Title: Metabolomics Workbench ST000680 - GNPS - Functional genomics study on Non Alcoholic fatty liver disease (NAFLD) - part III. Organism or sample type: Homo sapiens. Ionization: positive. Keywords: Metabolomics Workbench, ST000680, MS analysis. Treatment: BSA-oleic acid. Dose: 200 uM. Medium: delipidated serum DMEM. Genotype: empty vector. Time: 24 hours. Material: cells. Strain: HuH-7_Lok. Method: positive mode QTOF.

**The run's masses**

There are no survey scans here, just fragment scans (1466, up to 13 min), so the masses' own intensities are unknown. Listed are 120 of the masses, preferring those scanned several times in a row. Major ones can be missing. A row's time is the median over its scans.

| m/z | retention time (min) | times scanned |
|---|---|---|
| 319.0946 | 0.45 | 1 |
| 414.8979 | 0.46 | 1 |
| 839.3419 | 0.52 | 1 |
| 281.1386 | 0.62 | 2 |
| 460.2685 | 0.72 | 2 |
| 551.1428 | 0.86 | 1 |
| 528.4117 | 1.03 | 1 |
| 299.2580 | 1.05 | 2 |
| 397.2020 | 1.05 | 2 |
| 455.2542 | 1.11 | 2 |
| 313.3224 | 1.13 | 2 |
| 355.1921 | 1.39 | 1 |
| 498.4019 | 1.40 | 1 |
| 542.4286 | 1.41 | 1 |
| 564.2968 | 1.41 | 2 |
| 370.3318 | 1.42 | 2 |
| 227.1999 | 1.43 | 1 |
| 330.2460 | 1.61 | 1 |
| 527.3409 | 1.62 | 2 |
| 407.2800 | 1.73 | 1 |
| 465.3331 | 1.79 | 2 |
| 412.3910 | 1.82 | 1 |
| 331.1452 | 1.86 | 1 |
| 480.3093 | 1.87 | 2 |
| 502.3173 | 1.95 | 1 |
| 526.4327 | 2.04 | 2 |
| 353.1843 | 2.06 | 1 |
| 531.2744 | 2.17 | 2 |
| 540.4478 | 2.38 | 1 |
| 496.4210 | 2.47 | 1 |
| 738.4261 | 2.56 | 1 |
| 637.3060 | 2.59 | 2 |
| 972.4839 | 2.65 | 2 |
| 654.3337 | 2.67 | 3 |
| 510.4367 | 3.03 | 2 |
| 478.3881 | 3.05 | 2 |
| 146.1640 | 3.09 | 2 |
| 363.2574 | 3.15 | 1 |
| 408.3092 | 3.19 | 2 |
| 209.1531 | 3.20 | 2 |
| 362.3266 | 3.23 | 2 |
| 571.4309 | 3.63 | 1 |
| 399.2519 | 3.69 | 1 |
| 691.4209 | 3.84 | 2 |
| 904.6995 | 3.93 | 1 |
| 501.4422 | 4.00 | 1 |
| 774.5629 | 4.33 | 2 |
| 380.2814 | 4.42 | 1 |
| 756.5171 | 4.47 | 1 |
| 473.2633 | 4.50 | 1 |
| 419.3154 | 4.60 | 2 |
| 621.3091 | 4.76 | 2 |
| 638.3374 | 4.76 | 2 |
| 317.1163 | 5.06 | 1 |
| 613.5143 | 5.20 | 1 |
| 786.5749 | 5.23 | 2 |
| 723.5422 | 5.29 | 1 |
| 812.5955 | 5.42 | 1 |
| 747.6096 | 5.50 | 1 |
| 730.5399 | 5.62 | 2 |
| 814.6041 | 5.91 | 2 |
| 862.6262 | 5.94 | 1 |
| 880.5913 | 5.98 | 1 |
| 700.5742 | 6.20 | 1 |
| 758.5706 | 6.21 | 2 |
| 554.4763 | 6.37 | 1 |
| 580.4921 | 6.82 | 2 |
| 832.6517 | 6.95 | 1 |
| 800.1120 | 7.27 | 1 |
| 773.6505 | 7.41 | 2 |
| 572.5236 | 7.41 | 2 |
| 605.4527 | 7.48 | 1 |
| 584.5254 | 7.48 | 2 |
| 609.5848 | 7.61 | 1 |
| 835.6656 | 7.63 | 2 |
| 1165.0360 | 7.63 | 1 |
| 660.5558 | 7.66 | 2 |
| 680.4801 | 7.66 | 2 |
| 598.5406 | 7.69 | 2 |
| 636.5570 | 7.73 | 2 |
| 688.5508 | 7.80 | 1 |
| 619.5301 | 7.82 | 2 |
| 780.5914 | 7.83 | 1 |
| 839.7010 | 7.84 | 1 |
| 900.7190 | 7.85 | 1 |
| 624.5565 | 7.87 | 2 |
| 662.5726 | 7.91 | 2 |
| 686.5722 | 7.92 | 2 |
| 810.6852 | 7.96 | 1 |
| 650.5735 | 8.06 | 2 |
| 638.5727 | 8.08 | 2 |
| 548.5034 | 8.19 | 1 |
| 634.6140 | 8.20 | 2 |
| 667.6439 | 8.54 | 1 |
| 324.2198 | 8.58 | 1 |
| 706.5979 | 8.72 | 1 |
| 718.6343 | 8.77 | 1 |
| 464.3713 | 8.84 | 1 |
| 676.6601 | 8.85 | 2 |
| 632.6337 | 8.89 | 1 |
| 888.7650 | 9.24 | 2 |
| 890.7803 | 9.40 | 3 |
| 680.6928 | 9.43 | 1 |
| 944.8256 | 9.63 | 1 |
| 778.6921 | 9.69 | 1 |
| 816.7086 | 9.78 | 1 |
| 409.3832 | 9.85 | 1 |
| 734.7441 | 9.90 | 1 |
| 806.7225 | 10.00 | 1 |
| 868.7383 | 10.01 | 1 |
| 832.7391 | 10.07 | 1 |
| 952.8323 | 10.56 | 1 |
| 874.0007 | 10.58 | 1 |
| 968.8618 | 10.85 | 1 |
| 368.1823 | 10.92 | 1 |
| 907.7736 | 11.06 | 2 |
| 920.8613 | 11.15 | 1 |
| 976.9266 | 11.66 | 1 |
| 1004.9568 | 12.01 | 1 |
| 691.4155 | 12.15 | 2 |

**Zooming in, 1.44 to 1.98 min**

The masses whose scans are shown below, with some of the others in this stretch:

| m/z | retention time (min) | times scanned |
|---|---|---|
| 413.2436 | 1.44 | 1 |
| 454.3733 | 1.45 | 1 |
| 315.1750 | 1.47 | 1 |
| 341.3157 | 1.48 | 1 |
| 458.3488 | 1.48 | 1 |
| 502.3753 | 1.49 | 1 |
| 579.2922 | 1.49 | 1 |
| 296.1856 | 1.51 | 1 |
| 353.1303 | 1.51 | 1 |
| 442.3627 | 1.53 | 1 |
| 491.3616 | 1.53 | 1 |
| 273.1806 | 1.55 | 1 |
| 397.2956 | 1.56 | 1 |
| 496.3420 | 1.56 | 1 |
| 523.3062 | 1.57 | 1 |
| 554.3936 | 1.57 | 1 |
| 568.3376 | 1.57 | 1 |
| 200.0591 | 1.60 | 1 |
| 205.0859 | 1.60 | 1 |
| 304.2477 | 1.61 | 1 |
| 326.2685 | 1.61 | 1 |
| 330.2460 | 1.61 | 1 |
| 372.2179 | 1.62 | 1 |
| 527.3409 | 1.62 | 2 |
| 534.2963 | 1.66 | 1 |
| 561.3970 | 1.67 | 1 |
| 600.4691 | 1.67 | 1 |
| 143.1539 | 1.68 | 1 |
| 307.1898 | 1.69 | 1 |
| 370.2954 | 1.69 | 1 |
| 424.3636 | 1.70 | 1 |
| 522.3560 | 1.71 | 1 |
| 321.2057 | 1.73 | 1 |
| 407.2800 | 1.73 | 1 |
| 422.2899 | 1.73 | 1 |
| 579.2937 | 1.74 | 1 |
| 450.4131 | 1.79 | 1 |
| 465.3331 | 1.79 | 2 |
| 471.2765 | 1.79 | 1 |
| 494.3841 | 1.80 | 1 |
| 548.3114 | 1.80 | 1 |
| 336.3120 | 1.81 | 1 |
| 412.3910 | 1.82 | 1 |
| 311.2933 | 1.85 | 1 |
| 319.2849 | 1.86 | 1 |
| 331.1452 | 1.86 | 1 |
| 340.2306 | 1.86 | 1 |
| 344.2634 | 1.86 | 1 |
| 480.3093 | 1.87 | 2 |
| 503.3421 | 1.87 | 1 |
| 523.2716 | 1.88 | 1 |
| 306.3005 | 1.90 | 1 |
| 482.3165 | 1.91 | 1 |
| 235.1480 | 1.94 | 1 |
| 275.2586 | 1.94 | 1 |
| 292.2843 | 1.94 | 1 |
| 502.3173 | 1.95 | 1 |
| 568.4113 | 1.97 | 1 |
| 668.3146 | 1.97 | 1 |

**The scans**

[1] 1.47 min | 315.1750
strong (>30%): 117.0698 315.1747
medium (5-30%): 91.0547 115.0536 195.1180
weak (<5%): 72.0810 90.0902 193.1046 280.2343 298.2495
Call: Ion formula probably C23H23O+. Confidence 0.78.
Peaks:
91.0547 C7H7+
115.0536 C9H7+
117.0698 C9H9+ (C14H14O lost)
315.1747 C23H23O+ (precursor)

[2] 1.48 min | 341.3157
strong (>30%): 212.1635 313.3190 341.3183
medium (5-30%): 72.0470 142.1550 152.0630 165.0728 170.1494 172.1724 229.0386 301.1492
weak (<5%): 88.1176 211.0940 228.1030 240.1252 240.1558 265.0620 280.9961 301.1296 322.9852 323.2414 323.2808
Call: Ion formula C20H41N2O2+; adduct and structure open. This scan alone may not settle the call.

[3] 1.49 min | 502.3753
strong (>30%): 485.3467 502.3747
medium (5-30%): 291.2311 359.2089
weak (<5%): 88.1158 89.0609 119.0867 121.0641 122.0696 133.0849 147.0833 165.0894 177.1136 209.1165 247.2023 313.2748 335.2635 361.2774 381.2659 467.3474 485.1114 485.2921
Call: No confident match or formula.

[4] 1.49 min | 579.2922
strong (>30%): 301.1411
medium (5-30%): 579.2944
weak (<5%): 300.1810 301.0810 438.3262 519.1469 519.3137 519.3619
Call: Ion formula probably C32H44NaO8+. Confidence 0.72.
Peaks:
301.1411 C16H22NaO4+
579.2944 C32H44NaO8+ (precursor)

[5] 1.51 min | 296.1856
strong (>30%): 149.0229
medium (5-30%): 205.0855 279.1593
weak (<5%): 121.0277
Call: [M+NH4]+ of C16H22O4; probably Dibutyl phthalate, CCCCOC(=O)c1ccccc1C(=O)OCCCC or a near isomer. Confidence 0.90.
Peaks:
149.0229 C8H5O3+
279.1593 C16H23O4+ (NH3 lost)
Ranked candidates for C16H22O4 [M+NH4]+:
Dibutyl phthalate, CCCCOC(=O)c1ccccc1C(=O)OCCCC, p=0.45
Diisobutyl phthalate, CC(C)COC(=O)c1ccccc1C(=O)OCC(C)C, p=0.03
something else, p=0.52

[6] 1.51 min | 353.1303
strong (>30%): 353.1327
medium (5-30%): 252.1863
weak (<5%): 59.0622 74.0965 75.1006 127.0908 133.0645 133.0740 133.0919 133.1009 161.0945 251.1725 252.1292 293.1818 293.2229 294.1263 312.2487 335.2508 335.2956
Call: Ion formula probably C23H22KO+. Another ion of the same compound would help confirm this.

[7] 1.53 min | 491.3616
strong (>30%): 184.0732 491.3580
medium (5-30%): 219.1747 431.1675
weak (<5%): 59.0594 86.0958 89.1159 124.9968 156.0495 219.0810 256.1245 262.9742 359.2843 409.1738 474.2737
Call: Ion formula probably C25H52N2O5P+. Confidence 0.71.
Peaks:
86.0958 C5H12N+
184.0732 C5H15NO4P+
219.1747 C15H23O+
491.3580 C25H52N2O5P+ (precursor)
Ranked candidates for C25H51N2O5P [M+H]+:
CCCCCCCCC=CCCCCCCCC(=O)NCCOP(=O)([O-])OCC[N+](C)(C)C (in silico), p=0.09
CCCCCCCCCCCCCCCC(=O)N1CCC(OP(=O)([O-])OCC[N+](C)(C)C)C1, p=0.04
something else, p=0.87

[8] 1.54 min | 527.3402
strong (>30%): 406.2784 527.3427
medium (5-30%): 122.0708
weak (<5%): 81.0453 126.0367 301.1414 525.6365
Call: Ion C30H47N4O2S+, likely [M]+ of C30H47N4O2S; structure open. Confidence 0.94. Likely class: Diazines.
Peaks:
122.0708 C6H8N3+
126.0367 C6H8NS+
406.2784 C24H40NO2S+ (C6H7N3 lost)
527.3427 C30H47N4O2S+ (precursor)
Ranked candidates for C30H47N4O2S [M]+:
CCCCCC=CCC=CCCCCCCCC(=O)OCCc1sc[n+](Cc2cnc(C)nc2N)c1C (in silico), p=0.13
CCCCCC=CCC=CCCCCCCCC(=O)Nc1nc(C)ncc1C[n+]1csc(CCO)c1C (in silico), p=0.06
something else, p=0.81

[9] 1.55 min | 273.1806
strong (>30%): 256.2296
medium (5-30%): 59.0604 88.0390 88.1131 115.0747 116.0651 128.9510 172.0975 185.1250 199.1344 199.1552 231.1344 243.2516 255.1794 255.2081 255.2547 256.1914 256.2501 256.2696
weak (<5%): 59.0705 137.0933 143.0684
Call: Mass differences fit C3H6 to 231.1344. Low-mass fragments fit 172.0975 C8H14NO3+, 88.0390 C3H6NO2+, 59.0604 C2H7N2+.

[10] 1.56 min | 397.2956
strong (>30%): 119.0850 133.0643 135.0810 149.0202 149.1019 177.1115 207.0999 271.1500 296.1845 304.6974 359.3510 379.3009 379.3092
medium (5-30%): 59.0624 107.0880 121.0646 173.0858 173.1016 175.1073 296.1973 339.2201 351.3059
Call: Low-mass fragments fit 135.0810 C9H11O+, 119.0850 C9H11+.

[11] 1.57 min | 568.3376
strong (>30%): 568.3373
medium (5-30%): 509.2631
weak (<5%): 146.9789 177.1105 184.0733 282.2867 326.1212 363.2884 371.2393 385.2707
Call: Likely the lipid LPC 20:3 (C28H52NO7P, [M+Na]+). This scan alone may not settle the call. Confidence 0.88.
Peaks:
509.2631 C25H43NaO7P+ (C3H9N lost)
568.3373 C28H52NNaO7P+ (precursor)

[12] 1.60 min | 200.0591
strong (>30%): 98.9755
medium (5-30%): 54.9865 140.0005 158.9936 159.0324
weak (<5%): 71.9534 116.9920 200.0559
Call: Likely calcium adduct ion: CaC7H14NO3+. Confidence 0.58.

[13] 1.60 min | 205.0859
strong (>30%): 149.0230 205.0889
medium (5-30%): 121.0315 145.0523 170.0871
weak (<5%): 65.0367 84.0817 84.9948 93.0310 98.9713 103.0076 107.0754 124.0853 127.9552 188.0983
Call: Ion formula probably C12H13O3+. Possibly formed in the source. Confidence 0.69.
Peaks:
149.0230 C8H5O3+ (C4H8 lost)

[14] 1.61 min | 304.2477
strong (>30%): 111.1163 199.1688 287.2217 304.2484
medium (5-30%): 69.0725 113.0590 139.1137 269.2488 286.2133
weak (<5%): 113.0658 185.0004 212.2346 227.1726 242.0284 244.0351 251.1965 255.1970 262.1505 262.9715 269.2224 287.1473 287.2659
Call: [M+NH4]+ of C16H30O4, probably 2,2,4-Trimethyl-1,3-pentadienol diisobutyrate, CC(C)C(=O)OCC(C)(C)C(OC(=O)C(C)C)C(C)C. Confidence 0.87. Likely class: Carboxylic acids and derivatives.
Peaks:
111.1163 C8H15+ (C8H19NO4 lost)
113.0590 C6H9O2+
199.1688 C12H23O2+ (C4H11NO2 lost)
287.2217 C16H31O4+ (NH3 lost)
304.2484 C16H34NO4+ (precursor)
Ranked candidates for C16H30O4 [M+NH4]+:
2,2,4-Trimethyl-1,3-pentadienol diisobutyrate, CC(C)C(=O)OCC(C)(C)C(OC(=O)C(C)C)C(C)C, p=0.87
something else, p=0.13

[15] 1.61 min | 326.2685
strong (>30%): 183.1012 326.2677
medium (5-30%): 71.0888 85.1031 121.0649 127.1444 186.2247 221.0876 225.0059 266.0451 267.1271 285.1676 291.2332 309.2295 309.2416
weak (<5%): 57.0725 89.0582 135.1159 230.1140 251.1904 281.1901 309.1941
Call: Candidate ion formulas, none certain: C19H36NO3+, score 0.77. If right, neutral C19H35NO3, [M+H]+. If C19H36NO3+: fragments: 309.2416 C19H33O3+, 291.2332 C19H31O2+, 183.1012 C10H15O3+, 121.0649 C8H9O+.

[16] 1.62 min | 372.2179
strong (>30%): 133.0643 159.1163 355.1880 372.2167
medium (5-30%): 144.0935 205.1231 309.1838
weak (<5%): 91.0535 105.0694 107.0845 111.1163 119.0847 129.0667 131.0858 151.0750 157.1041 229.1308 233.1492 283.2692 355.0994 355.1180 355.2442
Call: Ion C22H30NO4+, likely [M+NH4]+ of C22H26O4; structure open. Confidence 0.94.
Peaks:
133.0643 C9H9O+
159.1163 C12H15+
205.1231 C13H17O2+ (C9H13NO2 lost)
309.1838 C21H25O2+ (CH5NO2 lost)
372.2167 C22H30NO4+ (precursor)

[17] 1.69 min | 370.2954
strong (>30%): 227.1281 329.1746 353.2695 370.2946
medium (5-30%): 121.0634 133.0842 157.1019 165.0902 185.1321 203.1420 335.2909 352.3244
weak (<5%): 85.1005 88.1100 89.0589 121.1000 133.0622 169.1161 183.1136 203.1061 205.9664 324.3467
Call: Ion C21H40NO4+, likely [M+NH4]+ of C21H36O4; structure open. Confidence 0.96.
Peaks:
157.1019 C12H13+
165.0902 C10H13O2+
185.1321 C14H17+
203.1061 C13H15O2+
203.1420 C14H19O+
227.1281 C12H19O4+ (C9H21N lost)
353.2695 C21H37O4+ (NH3 lost)
370.2946 C21H40NO4+ (precursor)
Ranked candidates for C21H36O4 [M+NH4]+:
CCCCCCC(C)(C)c1ccc(OCCOCCOCCO)cc1, p=0.38
something else, p=0.62

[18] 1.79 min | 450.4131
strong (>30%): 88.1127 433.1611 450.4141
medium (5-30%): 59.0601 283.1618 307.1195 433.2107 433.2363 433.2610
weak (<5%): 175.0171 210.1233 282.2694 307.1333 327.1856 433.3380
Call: Low-mass fragments fit 88.1127 C5H14N+, 59.0601 C2H7N2+.

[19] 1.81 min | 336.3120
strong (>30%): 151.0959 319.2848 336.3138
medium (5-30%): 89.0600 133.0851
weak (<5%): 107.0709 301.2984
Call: Tentatively Triethylene Glycol Monododecyl Ether, CCCCCCCCCCCCOCCOCCOCCO or a related isomer (C18H38O4, [M+NH4]+). Confidence 0.70.
Peaks:
151.0959 C6H15O4+ (C12H27N lost)
319.2848 C18H39O4+ (NH3 lost)
336.3138 C18H42NO4+ (precursor)

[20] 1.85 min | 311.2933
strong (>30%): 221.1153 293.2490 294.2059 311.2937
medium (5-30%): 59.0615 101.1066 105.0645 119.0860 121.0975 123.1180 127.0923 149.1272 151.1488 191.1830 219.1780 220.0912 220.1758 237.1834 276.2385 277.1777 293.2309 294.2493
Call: Ion formula probably C20H39O2+. This scan alone may not settle the call.

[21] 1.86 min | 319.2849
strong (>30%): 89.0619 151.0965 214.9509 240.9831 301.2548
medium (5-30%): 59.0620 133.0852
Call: Elutes with scan 19, and together they fit one molecule, C18H38O4, as [M+NH4]+ there and [M+H]+ here. The ion is then C18H39O4+.

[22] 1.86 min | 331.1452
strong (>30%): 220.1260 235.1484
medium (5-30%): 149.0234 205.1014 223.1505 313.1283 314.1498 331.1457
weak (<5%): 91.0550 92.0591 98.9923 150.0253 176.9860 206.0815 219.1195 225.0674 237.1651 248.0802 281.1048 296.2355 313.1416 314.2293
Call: Candidate ion formulas, none certain: C18H20FN2O3+, score 0.37.

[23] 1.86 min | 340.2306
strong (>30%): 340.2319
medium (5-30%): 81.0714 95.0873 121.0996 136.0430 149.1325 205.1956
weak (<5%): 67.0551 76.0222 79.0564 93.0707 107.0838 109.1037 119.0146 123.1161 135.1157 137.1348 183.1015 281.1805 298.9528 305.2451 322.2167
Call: Ion formula C19H34NO2S+; adduct and structure open. This scan alone may not settle the call.

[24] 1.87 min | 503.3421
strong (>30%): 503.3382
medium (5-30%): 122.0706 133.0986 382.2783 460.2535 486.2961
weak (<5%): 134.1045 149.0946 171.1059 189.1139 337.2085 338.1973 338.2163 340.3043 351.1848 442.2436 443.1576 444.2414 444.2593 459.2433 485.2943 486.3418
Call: Ion C28H47N4O2S+, likely [M]+ of C28H47N4O2S; structure open. Confidence 0.78. Likely class: Diazines. This scan alone may not settle the call.
Peaks:
122.0706 C6H8N3+
149.0946 C8H11N3+•
189.1139 C10H13N4+
338.2163 C19H32NO2S+ (C9H15N3 lost)
340.3043 C21H42NS+ (C7H5N3O2 lost)
351.1848 C17H27N4O2S+ (C11H20 lost)
382.2783 C22H40NO2S+ (C6H7N3 lost)
503.3382 C28H47N4O2S+ (precursor)
Ranked candidates for C28H47N4O2S [M]+:
CCCCCCCCCCCCCCCC(=O)OCCc1sc[n+](Cc2cnc(C)nc2N)c1C (in silico), p=0.12
CCCCCCCCCCCCCCCC(=O)Nc1nc(C)ncc1C[n+]1csc(CCO)c1C (in silico), p=0.04
something else, p=0.84

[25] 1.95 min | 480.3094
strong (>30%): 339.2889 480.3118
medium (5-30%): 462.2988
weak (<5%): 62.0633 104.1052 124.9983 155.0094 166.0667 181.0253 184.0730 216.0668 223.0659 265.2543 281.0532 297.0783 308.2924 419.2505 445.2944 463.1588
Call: Level 3: LPE 18:1 | C23H46NO7P | [M+H]+. The chain is known only by its carbons and double bonds.
Peaks:
339.2889 C21H39O3+ (C2H8NO4P lost)
462.2988 C23H45NO6P+ (H2O lost)
480.3118 C23H47NO7P+ (precursor)

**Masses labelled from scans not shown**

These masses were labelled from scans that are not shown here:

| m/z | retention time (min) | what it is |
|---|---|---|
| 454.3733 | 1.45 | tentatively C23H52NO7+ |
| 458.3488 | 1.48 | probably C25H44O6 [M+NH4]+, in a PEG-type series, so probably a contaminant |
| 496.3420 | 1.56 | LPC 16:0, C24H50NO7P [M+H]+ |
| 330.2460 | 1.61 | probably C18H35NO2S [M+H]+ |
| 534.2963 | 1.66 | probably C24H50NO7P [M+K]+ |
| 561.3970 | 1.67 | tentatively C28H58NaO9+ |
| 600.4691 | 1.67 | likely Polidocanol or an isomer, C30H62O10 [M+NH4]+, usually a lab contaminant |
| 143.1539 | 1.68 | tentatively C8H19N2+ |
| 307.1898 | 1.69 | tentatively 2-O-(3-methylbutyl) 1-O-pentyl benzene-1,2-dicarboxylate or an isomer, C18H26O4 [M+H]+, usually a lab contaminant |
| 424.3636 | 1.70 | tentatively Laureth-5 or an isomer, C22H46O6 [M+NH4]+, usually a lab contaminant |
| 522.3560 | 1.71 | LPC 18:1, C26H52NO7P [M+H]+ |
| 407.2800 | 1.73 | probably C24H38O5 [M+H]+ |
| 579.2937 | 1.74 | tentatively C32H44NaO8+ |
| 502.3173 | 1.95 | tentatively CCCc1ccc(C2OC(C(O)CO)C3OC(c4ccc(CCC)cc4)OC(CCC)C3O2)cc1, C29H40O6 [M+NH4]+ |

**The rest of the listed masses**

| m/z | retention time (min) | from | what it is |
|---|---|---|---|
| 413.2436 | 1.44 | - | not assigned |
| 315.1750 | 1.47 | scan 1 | tentatively C23H23O+ |
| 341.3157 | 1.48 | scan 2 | probably C20H41N2O2+ |
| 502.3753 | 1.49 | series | likely a PEG-type polymer or detergent, in a series 44.026 Da apart in neutral mass |
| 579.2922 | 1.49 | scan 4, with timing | probably [2M+Na]+ of the molecule that gives 296.1856 (likely Dibutyl phthalate or an isomer), usually a lab contaminant |
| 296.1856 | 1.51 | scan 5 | likely Dibutyl phthalate or an isomer, C16H22O4 [M+NH4]+, usually a lab contaminant |
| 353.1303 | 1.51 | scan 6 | tentatively C23H22KO+ |
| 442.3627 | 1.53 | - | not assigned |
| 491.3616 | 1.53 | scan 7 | tentatively C25H52N2O5P+ |
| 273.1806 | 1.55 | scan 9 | not assigned |
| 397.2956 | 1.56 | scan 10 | not assigned |
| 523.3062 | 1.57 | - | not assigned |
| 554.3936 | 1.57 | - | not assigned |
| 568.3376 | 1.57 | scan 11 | likely LPC 20:3, C28H52NO7P [M+Na]+ |
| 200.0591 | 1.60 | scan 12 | probably a calcium adduct ion |
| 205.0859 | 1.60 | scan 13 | tentatively C12H13O3+ |
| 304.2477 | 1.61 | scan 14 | likely 2,2,4-Trimethyl-1,3-pentadienol diisobutyrate, C16H30O4 [M+NH4]+, usually a lab contaminant |
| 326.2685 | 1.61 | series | likely a PEG-type polymer or detergent, in a series 44.026 Da apart in neutral mass |
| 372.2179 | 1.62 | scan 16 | probably C22H26O4 [M+NH4]+ |
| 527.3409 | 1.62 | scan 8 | probably C30H47N4O2S [M]+ |
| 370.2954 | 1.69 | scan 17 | probably C21H36O4 [M+NH4]+, in a PEG-type series, so probably a contaminant |
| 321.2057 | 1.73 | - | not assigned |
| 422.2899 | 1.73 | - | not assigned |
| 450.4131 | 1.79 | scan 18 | not assigned |
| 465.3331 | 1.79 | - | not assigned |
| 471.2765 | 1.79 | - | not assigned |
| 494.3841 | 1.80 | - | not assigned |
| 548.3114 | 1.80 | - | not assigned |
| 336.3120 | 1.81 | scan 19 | tentatively Triethylene Glycol Monododecyl Ether or an isomer, C18H38O4 [M+NH4]+, usually a lab contaminant |
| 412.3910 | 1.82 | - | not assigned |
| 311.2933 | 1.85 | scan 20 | tentatively C20H39O2+ |
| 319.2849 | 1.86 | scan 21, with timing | probably [M+H]+ of the molecule that gives 336.3120 (tentatively Triethylene Glycol Monododecyl Ether or an isomer), usually a lab contaminant |
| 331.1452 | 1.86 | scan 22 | not assigned |
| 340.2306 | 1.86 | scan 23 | probably C19H34NO2S+ |
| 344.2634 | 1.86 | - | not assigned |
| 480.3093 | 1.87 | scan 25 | LPE 18:1, C23H46NO7P [M+H]+ |
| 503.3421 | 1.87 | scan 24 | probably C28H47N4O2S [M]+ |
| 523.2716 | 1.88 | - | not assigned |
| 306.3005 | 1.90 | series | likely a PEG-type polymer or detergent, in a series 44.026 Da apart in neutral mass |
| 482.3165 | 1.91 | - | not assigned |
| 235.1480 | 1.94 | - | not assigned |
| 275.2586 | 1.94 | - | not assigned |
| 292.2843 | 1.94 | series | likely a PEG-type polymer or detergent, in a series 44.026 Da apart in neutral mass |
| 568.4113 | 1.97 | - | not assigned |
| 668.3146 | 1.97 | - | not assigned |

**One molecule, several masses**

- At 1.51 min, 2 masses probably come from one molecule, likely Dibutyl phthalate or an isomer (C16H22O4), usually a lab contaminant: 296.1856 [M+NH4]+ and 579.2922 [2M+Na]+.
- At 1.81 min, 2 masses probably come from one molecule, tentatively Triethylene Glycol Monododecyl Ether or an isomer (C18H38O4), usually a lab contaminant: 336.3120 [M+NH4]+ and 319.2849 [M+H]+.